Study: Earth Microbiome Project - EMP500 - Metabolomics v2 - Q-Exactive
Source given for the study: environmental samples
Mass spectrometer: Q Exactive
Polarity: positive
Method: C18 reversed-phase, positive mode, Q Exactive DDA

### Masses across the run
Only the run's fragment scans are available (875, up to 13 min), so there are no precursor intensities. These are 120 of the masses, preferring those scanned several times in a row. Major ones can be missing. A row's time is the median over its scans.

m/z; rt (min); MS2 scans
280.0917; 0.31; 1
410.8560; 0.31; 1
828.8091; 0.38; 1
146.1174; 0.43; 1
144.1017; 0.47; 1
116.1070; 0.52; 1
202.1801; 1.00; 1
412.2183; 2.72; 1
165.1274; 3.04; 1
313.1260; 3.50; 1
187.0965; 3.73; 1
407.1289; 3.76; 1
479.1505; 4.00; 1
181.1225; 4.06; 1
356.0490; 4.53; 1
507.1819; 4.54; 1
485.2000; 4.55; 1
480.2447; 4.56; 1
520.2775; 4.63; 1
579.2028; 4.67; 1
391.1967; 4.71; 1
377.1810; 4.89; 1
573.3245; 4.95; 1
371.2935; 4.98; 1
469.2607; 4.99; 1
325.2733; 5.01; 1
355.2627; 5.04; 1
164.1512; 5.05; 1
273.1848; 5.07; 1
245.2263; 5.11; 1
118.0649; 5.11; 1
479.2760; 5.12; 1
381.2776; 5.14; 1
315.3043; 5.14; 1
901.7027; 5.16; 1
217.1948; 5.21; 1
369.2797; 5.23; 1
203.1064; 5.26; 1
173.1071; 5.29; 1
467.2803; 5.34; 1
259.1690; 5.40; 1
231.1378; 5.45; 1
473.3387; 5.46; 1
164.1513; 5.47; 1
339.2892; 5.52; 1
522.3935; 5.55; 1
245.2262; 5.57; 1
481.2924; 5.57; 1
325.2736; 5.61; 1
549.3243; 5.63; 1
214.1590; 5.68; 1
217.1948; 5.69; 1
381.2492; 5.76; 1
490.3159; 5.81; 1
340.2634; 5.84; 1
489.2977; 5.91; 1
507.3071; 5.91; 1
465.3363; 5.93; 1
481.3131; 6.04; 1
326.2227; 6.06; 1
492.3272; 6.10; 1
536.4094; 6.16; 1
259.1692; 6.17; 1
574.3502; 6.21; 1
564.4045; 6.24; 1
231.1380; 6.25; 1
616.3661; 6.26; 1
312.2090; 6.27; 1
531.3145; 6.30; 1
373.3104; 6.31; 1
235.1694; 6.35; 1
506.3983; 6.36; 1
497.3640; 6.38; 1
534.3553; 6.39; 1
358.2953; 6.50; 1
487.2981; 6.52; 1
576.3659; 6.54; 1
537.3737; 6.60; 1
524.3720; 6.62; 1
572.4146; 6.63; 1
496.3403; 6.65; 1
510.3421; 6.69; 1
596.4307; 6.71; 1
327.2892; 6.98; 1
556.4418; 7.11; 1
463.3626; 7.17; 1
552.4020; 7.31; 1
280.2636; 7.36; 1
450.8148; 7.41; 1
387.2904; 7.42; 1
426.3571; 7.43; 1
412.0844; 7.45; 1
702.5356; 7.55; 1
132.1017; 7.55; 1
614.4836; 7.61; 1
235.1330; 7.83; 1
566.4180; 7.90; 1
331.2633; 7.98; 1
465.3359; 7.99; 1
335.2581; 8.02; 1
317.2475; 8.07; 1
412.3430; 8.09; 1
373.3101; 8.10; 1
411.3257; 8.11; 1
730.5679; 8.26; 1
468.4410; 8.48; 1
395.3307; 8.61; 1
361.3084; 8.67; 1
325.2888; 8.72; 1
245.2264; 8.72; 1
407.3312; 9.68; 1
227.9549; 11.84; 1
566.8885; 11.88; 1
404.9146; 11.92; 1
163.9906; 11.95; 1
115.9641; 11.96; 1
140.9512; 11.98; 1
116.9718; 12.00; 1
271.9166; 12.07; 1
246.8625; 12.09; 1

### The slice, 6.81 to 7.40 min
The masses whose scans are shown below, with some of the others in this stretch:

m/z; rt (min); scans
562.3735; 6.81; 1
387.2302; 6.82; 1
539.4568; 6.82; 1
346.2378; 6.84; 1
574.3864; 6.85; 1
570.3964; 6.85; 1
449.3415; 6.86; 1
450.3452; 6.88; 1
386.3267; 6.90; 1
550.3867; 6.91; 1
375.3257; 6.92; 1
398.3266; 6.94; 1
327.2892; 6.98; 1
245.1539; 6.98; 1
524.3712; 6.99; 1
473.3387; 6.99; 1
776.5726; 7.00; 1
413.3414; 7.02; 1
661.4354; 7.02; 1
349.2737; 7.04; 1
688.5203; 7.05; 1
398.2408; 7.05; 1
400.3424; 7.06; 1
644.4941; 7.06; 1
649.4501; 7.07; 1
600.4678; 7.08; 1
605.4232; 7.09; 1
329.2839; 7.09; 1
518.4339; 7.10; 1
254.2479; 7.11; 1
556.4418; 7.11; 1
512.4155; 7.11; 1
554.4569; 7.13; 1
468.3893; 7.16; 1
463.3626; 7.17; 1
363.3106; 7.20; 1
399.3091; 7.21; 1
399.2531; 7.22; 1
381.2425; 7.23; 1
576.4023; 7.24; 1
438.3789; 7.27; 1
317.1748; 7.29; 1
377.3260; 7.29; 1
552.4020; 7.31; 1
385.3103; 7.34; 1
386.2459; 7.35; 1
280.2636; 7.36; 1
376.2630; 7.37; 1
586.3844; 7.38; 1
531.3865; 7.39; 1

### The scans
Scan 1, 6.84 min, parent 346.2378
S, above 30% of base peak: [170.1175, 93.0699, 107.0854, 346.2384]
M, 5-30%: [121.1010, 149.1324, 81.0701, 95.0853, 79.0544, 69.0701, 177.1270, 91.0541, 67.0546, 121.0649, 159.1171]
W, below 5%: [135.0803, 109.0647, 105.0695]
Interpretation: Ion formula C21H32NO3+; adduct and structure open.
Fragment ions: 67.0546 = C5H7+ | 69.0701 = C5H9+ | 79.0544 = C6H7+ | 81.0701 = C6H9+ | 91.0541 = C7H7+ | 93.0699 = C7H9+ | 95.0853 = C7H11+ | 105.0695 = C8H9+ | 107.0854 = C8H11+ | 109.0647 = C7H9O+ | 121.0649 = C8H9O+ | 135.0803 = C9H11O+ | 149.1324 = C11H17+ (C10H15NO3 lost) | 159.1171 = C12H15+ (C9H17NO3 lost) | 170.1175 = C9H16NO2+ (C12H16O lost) | 177.1270 = C12H17O+ (C9H15NO2 lost) | 346.2384 = C21H32NO3+ precursor

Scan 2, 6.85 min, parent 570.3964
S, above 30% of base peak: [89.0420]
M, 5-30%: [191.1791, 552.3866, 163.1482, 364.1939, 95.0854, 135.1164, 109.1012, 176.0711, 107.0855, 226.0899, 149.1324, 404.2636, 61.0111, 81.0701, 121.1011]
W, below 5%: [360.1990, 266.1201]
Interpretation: Precursor loses H2O to 552.3866. Small ions: 163.1482 C12H19+, 149.1324 C11H17+, 109.1012 C8H13+, 107.0855 C8H11+, 95.0854 C7H11+, 81.0701 C6H9+.

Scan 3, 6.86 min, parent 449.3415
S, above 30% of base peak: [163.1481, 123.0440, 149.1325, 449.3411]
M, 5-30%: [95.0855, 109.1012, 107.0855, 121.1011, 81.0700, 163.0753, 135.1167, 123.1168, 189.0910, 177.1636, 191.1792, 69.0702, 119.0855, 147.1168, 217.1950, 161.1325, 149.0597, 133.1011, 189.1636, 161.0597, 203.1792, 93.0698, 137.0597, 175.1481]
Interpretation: Best ion formula, uncertain: C31H45O2+. Likely class: Prenol lipids.
Fragment ions: 69.0702 = C5H9+ | 81.0700 = C6H9+ | 93.0698 = C7H9+ | 95.0855 = C7H11+ | 107.0855 = C8H11+ | 109.1012 = C8H13+ | 119.0855 = C9H11+ | 123.0440 = C7H7O2+ | 123.1168 = C9H15+ | 133.1011 = C10H13+ | 137.0597 = C8H9O2+ | 147.1168 = C11H15+ | 149.0597 = C9H9O2+ | 149.1325 = C11H17+ | 161.0597 = C10H9O2+ | 161.1325 = C12H17+ | 163.0753 = C10H11O2+ | 163.1481 = C12H19+ | 175.1481 = C13H19+ | 177.1636 = C13H21+ | 189.0910 = C12H13O2+ | 189.1636 = C14H21+ | 191.1792 = C14H23+ | 203.1792 = C15H23+ | 217.1950 = C16H25+ | 449.3411 = C31H45O2+ precursor

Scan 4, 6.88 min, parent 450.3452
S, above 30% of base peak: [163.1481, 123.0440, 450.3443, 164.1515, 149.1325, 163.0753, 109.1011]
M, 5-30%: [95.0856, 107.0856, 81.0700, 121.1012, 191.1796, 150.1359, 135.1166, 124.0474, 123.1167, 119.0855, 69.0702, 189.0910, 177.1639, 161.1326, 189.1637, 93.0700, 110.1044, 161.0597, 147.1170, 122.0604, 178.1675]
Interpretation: Small ions: 163.1481 C12H19+, 161.1326 C12H17+, 149.1325 C11H17+, 147.1170 C11H15+, 123.1167 C9H15+, 123.0440 C7H7O2+, 122.0604 C7H8NO+, 119.0855 C9H11+, 109.1011 C8H13+, 107.0856 C8H11+, 95.0856 C7H11+, 93.0700 C7H9+, 81.0700 C6H9+, 69.0702 C5H9+.

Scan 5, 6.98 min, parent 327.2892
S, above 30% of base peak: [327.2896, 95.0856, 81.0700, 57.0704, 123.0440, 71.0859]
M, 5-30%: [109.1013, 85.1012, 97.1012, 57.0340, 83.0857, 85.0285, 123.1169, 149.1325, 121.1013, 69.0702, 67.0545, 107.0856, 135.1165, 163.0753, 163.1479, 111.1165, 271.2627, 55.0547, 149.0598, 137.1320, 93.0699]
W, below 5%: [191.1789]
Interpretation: Likely the lipid MG 17:0 (C20H40O4, [M+H-H2O]+).
Fragment ions: 55.0547 = C4H7+ | 57.0340 = C3H5O+ | 57.0704 = C4H9+ | 67.0545 = C5H7+ | 69.0702 = C5H9+ | 71.0859 = C5H11+ | 81.0700 = C6H9+ | 83.0857 = C6H11+ | 85.0285 = C4H5O2+ | 85.1012 = C6H13+ | 93.0699 = C7H9+ | 95.0856 = C7H11+ | 97.1012 = C7H13+ | 107.0856 = C8H11+ | 109.1013 = C8H13+ | 111.1165 = C8H15+ | 123.1169 = C9H15+ | 137.1320 = C10H17+ (C10H22O3 lost) | 149.1325 = C11H17+ | 163.1479 = C12H19+ | 271.2627 = C17H35O2+ (C3H4O lost) | 327.2896 = C20H39O3+ precursor

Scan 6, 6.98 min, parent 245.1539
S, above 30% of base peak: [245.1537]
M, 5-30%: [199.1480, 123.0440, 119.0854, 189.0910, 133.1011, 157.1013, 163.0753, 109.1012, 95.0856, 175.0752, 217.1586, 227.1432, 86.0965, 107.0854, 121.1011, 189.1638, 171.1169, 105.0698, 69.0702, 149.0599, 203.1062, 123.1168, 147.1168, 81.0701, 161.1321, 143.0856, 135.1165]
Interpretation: Precursor loses H2O to 227.1432, CO to 217.1586, CH2O2 to 199.1480, C4H8 to 189.0910. Small ions: 171.1169 C13H15+, 161.1321 C12H17+, 157.1013 C12H13+, 147.1168 C11H15+, 143.0856 C11H11+, 133.1011 C10H13+, 123.1168 C9H15+, 123.0440 C7H7O2+, 119.0854 C9H11+, 109.1012 C8H13+, 107.0854 C8H11+, 105.0698 C8H9+, 95.0856 C7H11+, 86.0965 C5H12N+, 81.0701 C6H9+, 69.0702 C5H9+. Often a marker: 86.0965 (leucine or isoleucine immonium); isomers are possible.

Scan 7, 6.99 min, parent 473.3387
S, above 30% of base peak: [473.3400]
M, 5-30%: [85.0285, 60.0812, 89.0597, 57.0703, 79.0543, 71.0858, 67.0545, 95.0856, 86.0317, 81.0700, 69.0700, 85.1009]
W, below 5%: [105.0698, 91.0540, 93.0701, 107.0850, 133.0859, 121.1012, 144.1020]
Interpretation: Small ions: 144.1020 C7H14NO2+, 133.0859 C6H13O3+, 107.0850 C8H11+, 105.0698 C8H9+, 95.0856 C7H11+, 93.0701 C7H9+, 91.0540 C7H7+, 89.0597 C4H9O2+, 85.1009 C6H13+, 85.0285 C4H5O2+, 81.0700 C6H9+, 79.0543 C6H7+, 71.0858 C5H11+, 69.0700 C5H9+, 67.0545 C5H7+, 60.0812 C3H10N+, 57.0703 C4H9+. Often a marker: 91.0540 (benzyl or tropylium), 89.0597 (polyethylene glycol unit), 85.0285 (the acylcarnitine marker); isomers are possible.

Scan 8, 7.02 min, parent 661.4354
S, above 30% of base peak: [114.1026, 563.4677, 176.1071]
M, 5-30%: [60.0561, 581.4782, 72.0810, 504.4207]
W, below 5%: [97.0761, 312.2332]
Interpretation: Precursor loses SO3 to 581.4782. Small ions: 114.1026 C5H12N3+, 72.0810 C4H10N+.

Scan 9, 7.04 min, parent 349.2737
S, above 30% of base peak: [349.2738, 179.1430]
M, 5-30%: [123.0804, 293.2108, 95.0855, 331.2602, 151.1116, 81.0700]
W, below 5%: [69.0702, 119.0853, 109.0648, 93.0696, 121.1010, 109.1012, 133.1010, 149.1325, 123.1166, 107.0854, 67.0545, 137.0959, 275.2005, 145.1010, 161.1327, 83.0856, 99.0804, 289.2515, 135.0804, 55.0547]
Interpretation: Tentatively 12,15-Epoxy-13,14-dimethyleicosa-10,12,14-trienoic acid, CCCCCc1oc(C=CCCCCCCCCC(=O)O)c(C)c1C or a related isomer (C22H36O3, [M+H]+).
Fragment ions: 55.0547 = C4H7+ | 67.0545 = C5H7+ | 69.0702 = C5H9+ | 81.0700 = C6H9+ | 83.0856 = C6H11+ | 93.0696 = C7H9+ | 95.0855 = C7H11+ | 99.0804 = C6H11O+ | 107.0854 = C8H11+ | 109.0648 = C7H9O+ | 109.1012 = C8H13+ | 119.0853 = C9H11+ | 123.0804 = C8H11O+ | 123.1166 = C9H15+ | 133.1010 = C10H13+ | 135.0804 = C9H11O+ | 137.0959 = C9H13O+ | 145.1010 = C11H13+ | 149.1325 = C11H17+ | 151.1116 = C10H15O+ (C12H22O2 lost) | 161.1327 = C12H17+ (C10H20O3 lost) | 179.1430 = C12H19O+ (C10H18O2 lost) | 275.2005 = C18H27O2+ (C4H10O lost) | 289.2515 = C20H33O+ (C2H4O2 lost) | 293.2108 = C18H29O3+ (C4H8 lost) | 349.2738 = C22H37O3+ precursor

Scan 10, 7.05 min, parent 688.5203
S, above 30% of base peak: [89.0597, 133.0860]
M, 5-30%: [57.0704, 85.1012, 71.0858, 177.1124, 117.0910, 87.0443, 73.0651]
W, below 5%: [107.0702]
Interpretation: Tentatively CCCCCCCCCCCCOCCOCCOCCOCCOCCOCCOCCOCCOCCOCCOCCO or a related isomer (C34H70O12, [M+NH4]+). Likely class: Organooxygen compounds.
Fragment ions: 57.0704 = C4H9+ | 71.0858 = C5H11+ | 73.0651 = C4H9O+ | 85.1012 = C6H13+ | 87.0443 = C4H7O2+ | 89.0597 = C4H9O2+ | 107.0702 = C4H11O3+ | 117.0910 = C6H13O2+ | 133.0860 = C6H13O3+ | 177.1124 = C8H17O4+

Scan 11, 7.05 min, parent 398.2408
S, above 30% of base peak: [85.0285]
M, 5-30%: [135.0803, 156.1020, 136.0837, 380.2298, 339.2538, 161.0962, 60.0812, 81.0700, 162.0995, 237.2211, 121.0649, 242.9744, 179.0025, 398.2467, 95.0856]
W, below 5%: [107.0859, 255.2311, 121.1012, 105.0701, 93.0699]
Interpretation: Small ions: 156.1020 C8H14NO2+, 135.0803 C9H11O+, 121.0649 C8H9O+, 95.0856 C7H11+, 85.0285 C4H5O2+, 81.0700 C6H9+, 60.0812 C3H10N+. Often a marker: 85.0285 (the acylcarnitine marker); isomers are possible.

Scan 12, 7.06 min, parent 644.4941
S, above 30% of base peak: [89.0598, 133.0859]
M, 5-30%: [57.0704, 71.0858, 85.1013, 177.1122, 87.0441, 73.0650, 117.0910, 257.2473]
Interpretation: Tentatively CCCCCCCCCCCCOCCOCCOCCOCCOCCOCCOCCOCCOCCOCCO or a related isomer (C32H66O11, [M+NH4]+). Likely class: Organooxygen compounds.
Fragment ions: 57.0704 = C4H9+ | 71.0858 = C5H11+ | 73.0650 = C4H9O+ | 85.1013 = C6H13+ | 87.0441 = C4H7O2+ | 89.0598 = C4H9O2+ | 117.0910 = C6H13O2+ | 133.0859 = C6H13O3+ | 177.1122 = C8H17O4+ | 257.2473 = C16H33O2+

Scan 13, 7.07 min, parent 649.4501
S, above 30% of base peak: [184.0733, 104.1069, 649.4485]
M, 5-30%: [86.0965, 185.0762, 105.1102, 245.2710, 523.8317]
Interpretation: Elutes with scan 12, and the two masses fit one molecule, C32H66O11, as [M+NH4]+ there and [M+Na]+ here. From this scan alone: Small ions: 104.1069 C5H14NO+, 86.0965 C5H12N+. Often a marker: 104.1069 (choline); isomers are possible.

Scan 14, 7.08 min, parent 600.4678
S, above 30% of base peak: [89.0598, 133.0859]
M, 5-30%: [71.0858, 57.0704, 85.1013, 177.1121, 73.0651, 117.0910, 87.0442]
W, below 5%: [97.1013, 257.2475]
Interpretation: Level 2: Polidocanol | C30H62O10 | [M+NH4]+ | O(CCOCCOCCOCCO)CCOCCOCCOCCOCCOCCCCCCCCCCCC Branching and double-bond position are not determined by this spectrum.
Fragment ions: 57.0704 = C4H9+ | 71.0858 = C5H11+ | 73.0651 = C4H9O+ | 85.1013 = C6H13+ | 87.0442 = C4H7O2+ | 89.0598 = C4H9O2+ | 97.1013 = C7H13+ | 117.0910 = C6H13O2+ | 133.0859 = C6H13O3+ | 177.1121 = C8H17O4+ | 257.2475 = C16H33O2+

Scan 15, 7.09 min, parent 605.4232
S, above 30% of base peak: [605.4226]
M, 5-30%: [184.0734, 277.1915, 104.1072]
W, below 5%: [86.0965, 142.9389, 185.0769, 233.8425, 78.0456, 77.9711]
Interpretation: Appears at about the same time as scan 14, and the two masses fit one molecule, C30H62O10, as [M+NH4]+ there and [M+Na]+ here. Without that clue: Small ions: 104.1072 C5H14NO+, 86.0965 C5H12N+. Often a marker: 104.1072 (choline); isomers are possible.

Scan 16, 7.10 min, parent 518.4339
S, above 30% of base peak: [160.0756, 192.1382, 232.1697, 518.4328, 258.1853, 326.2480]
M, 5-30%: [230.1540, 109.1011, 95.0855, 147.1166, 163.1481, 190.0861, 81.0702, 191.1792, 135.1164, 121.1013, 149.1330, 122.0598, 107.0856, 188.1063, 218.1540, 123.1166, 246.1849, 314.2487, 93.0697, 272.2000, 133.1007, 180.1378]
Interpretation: Small ions: 163.1481 C12H19+, 149.1330 C11H17+, 147.1166 C11H15+, 133.1007 C10H13+, 123.1166 C9H15+, 122.0598 C7H8NO+, 109.1011 C8H13+, 107.0856 C8H11+, 95.0855 C7H11+, 93.0697 C7H9+, 81.0702 C6H9+. Candidate ion formulas, none certain: C36H56NO+ 0.14; C29H61NO4P+ 0.09.

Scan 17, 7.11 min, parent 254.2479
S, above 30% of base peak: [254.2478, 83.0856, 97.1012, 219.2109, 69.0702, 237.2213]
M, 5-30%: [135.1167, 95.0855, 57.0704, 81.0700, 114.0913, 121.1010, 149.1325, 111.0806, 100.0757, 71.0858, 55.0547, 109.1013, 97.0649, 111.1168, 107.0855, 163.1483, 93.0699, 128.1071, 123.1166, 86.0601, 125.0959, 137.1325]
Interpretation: C16H32NO+; most likely C16H31NO as [M+H]+. No structure assigned. Likely class: Fatty Acyls.
Fragment ions: 55.0547 = C4H7+ (C12H25NO lost) | 57.0704 = C4H9+ (C12H23NO lost) | 69.0702 = C5H9+ (C11H23NO lost) | 71.0858 = C5H11+ (C11H21NO lost) | 81.0700 = C6H9+ (C10H23NO lost) | 83.0856 = C6H11+ (C10H21NO lost) | 86.0601 = C4H8NO+ (C12H24 lost) | 93.0699 = C7H9+ | 95.0855 = C7H11+ (C9H21NO lost) | 97.0649 = C6H9O+ (C10H23N lost) | 97.1012 = C7H13+ (C9H19NO lost) | 100.0757 = C5H10NO+ (C11H22 lost) | 107.0855 = C8H11+ | 109.1013 = C8H13+ (C8H19NO lost) | 111.0806 = C7H11O+ (C9H21N lost) | 111.1168 = C8H15+ (C8H17NO lost) | 114.0913 = C6H12NO+ (C10H20 lost) | 123.1166 = C9H15+ (C7H17NO lost) | 125.0959 = C8H13O+ (C8H19N lost) | 128.1071 = C7H14NO+ (C9H18 lost) | 137.1325 = C10H17+ (C6H15NO lost) | 219.2109 = C16H27+ (H2O + NH3 lost) | 237.2213 = C16H29O+ (NH3 lost) | 254.2478 = C16H32NO+ precursor

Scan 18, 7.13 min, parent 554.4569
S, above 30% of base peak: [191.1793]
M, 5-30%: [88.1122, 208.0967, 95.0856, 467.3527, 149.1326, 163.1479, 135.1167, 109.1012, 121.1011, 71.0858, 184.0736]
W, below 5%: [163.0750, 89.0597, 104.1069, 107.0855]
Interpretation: Candidate ion formulas, none certain: C36H60NO3+ 0.85. If C36H60NO3+: peaks explained: 467.3527 C31H47O3+, 208.0967 C11H14NO3+, 191.1793 C14H23+, 163.1479 C12H19+, 163.0750 C10H11O2+, 149.1326 C11H17+, 109.1012 C8H13+, 107.0855 C8H11+, 104.1069 C5H14NO+, 95.0856 C7H11+, 88.1122 C5H14N+, 71.0858 C5H11+.

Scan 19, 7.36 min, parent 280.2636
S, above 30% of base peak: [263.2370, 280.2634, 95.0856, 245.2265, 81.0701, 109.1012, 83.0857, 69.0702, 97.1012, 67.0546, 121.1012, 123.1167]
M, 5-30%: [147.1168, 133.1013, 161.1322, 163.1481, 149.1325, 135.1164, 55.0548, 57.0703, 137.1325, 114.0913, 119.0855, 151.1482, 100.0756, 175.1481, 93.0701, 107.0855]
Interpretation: A weak lead: FA 18:2 amide, C18H33NO, [M+H]+.
Fragment ions: 55.0548 = C4H7+ | 57.0703 = C4H9+ | 67.0546 = C5H7+ | 69.0702 = C5H9+ | 81.0701 = C6H9+ (C12H25NO lost) | 83.0857 = C6H11+ (C12H23NO lost) | 93.0701 = C7H9+ (C11H25NO lost) | 95.0856 = C7H11+ (C11H23NO lost) | 97.1012 = C7H13+ (C11H21NO lost) | 100.0756 = C5H10NO+ (C13H24 lost) | 107.0855 = C8H11+ (C10H23NO lost) | 109.1012 = C8H13+ (C10H21NO lost) | 114.0913 = C6H12NO+ (C12H22 lost) | 119.0855 = C9H11+ | 123.1167 = C9H15+ (C9H19NO lost) | 133.1013 = C10H13+ | 137.1325 = C10H17+ (C8H17NO lost) | 147.1168 = C11H15+ | 149.1325 = C11H17+ (C7H17NO lost) | 151.1482 = C11H19+ (C7H15NO lost) | 163.1481 = C12H19+ (C6H15NO lost) | 245.2265 = C18H29+ (H2O + NH3 lost) | 263.2370 = C18H31O+ (NH3 lost) | 280.2634 = C18H34NO+ precursor

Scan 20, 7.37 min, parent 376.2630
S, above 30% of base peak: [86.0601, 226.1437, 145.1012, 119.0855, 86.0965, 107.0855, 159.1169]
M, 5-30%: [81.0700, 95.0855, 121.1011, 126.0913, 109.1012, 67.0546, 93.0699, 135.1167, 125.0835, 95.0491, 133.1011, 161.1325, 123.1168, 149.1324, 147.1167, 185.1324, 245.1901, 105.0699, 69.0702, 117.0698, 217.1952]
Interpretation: Small ions: 161.1325 C12H17+, 159.1169 C12H15+, 149.1324 C11H17+, 147.1167 C11H15+, 145.1012 C11H13+, 133.1011 C10H13+, 126.0913 C7H12NO+, 123.1168 C9H15+, 119.0855 C9H11+, 117.0698 C9H9+, 109.1012 C8H13+, 107.0855 C8H11+, 105.0699 C8H9+, 95.0855 C7H11+, 95.0491 C6H7O+, 93.0699 C7H9+, 86.0965 C5H12N+, 86.0601 C4H8NO+, 81.0700 C6H9+, 69.0702 C5H9+, 67.0546 C5H7+. Often a marker: 86.0965 (leucine or isoleucine immonium); isomers are possible.

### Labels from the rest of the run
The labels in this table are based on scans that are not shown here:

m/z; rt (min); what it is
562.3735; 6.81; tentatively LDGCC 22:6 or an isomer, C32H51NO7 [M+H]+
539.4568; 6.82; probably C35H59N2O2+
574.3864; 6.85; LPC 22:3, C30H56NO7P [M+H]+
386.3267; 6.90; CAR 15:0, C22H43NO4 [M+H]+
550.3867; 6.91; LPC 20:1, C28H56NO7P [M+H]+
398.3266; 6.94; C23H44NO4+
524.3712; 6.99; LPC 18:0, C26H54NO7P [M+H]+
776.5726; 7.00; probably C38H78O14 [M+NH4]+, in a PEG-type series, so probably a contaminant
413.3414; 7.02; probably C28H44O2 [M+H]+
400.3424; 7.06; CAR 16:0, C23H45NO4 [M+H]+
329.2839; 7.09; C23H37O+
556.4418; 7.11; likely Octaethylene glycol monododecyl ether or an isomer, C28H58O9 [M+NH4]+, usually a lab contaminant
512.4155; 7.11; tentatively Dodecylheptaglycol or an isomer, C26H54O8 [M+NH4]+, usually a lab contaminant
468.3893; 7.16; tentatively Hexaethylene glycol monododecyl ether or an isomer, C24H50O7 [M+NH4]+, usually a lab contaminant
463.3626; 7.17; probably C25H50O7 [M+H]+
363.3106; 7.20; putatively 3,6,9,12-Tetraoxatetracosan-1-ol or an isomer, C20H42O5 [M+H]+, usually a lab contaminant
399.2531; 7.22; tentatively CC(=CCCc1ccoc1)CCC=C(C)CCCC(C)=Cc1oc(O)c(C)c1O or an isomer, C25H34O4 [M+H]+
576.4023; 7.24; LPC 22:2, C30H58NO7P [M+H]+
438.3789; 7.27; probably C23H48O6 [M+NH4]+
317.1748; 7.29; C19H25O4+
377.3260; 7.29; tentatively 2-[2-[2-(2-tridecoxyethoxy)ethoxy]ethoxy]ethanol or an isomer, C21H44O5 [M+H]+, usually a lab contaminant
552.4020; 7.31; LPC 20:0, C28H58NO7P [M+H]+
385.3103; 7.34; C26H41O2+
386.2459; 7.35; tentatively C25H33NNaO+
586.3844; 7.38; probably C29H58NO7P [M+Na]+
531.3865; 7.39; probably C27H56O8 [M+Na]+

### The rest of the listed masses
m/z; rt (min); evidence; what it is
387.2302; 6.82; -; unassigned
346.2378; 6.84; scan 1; C21H32NO3+
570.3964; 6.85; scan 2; unassigned
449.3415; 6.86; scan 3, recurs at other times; tentatively C31H45O2+ (perhaps background, or a peak's tail)
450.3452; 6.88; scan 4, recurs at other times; unassigned (perhaps background, or a peak's tail)
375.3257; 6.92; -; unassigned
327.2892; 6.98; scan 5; likely MG 17:0, C20H40O4 [M+H-H2O]+
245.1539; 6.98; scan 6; unassigned
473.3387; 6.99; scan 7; unassigned
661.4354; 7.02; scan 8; unassigned
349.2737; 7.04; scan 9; tentatively 12,15-Epoxy-13,14-dimethyleicosa-10,12,14-trienoic acid or an isomer, C22H36O3 [M+H]+
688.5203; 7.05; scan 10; tentatively CCCCCCCCCCCCOCCOCCOCCOCCOCCOCCOCCOCCOCCOCCOCCO or an isomer, C34H70O12 [M+NH4]+, usually a lab contaminant
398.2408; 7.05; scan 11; unassigned
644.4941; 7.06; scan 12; tentatively CCCCCCCCCCCCOCCOCCOCCOCCOCCOCCOCCOCCOCCOCCO or an isomer, C32H66O11 [M+NH4]+, usually a lab contaminant
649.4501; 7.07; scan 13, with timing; probably [M+Na]+ of the molecule that gives 644.4941 (tentatively CCCCCCCCCCCCOCCOCCOCCOCCOCCOCCOCCOCCOCCOCCO or an isomer), usually a lab contaminant
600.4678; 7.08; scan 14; putatively Polidocanol or an isomer, C30H62O10 [M+NH4]+, usually a lab contaminant
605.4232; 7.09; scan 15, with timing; probably [M+Na]+ of the molecule that gives 600.4678 (putatively Polidocanol or an isomer), usually a lab contaminant
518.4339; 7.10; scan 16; unassigned
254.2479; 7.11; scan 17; probably C16H31NO [M+H]+
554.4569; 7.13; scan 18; unassigned
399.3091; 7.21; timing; probably [M+Na]+ of the molecule that gives 377.3260 (C21H44O5), usually a lab contaminant
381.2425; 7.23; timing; probably [M+H-H2O]+ of the molecule that gives 399.2531 (C25H34O4)
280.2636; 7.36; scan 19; tentatively FA 18:2 amide, C18H33NO [M+H]+
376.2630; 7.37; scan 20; unassigned

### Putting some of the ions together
- At 7.06 min, 2 masses probably come from one molecule, tentatively CCCCCCCCCCCCOCCOCCOCCOCCOCCOCCOCCOCCOCCOCCO or an isomer (C32H66O11), usually a lab contaminant: 644.4941 [M+NH4]+ and 649.4501 [M+Na]+.
- At 7.08 min, 2 masses probably come from one molecule, putatively Polidocanol or an isomer (C30H62O10), usually a lab contaminant: 600.4678 [M+NH4]+ and 605.4232 [M+Na]+.
- At 7.22 min, 2 masses probably come from one molecule, tentatively CC(=CCCc1ccoc1)CCC=C(C)CCCC(C)=Cc1oc(O)c(C)c1O or an isomer (C25H34O4): 399.2531 [M+H]+ and 381.2425 [M+H-H2O]+.
- At 7.29 min, 2 masses probably come from one molecule, tentatively 2-[2-[2-(2-tridecoxyethoxy)ethoxy]ethoxy]ethanol or an isomer (C21H44O5), usually a lab contaminant: 377.3260 [M+H]+ and 399.3091 [M+Na]+.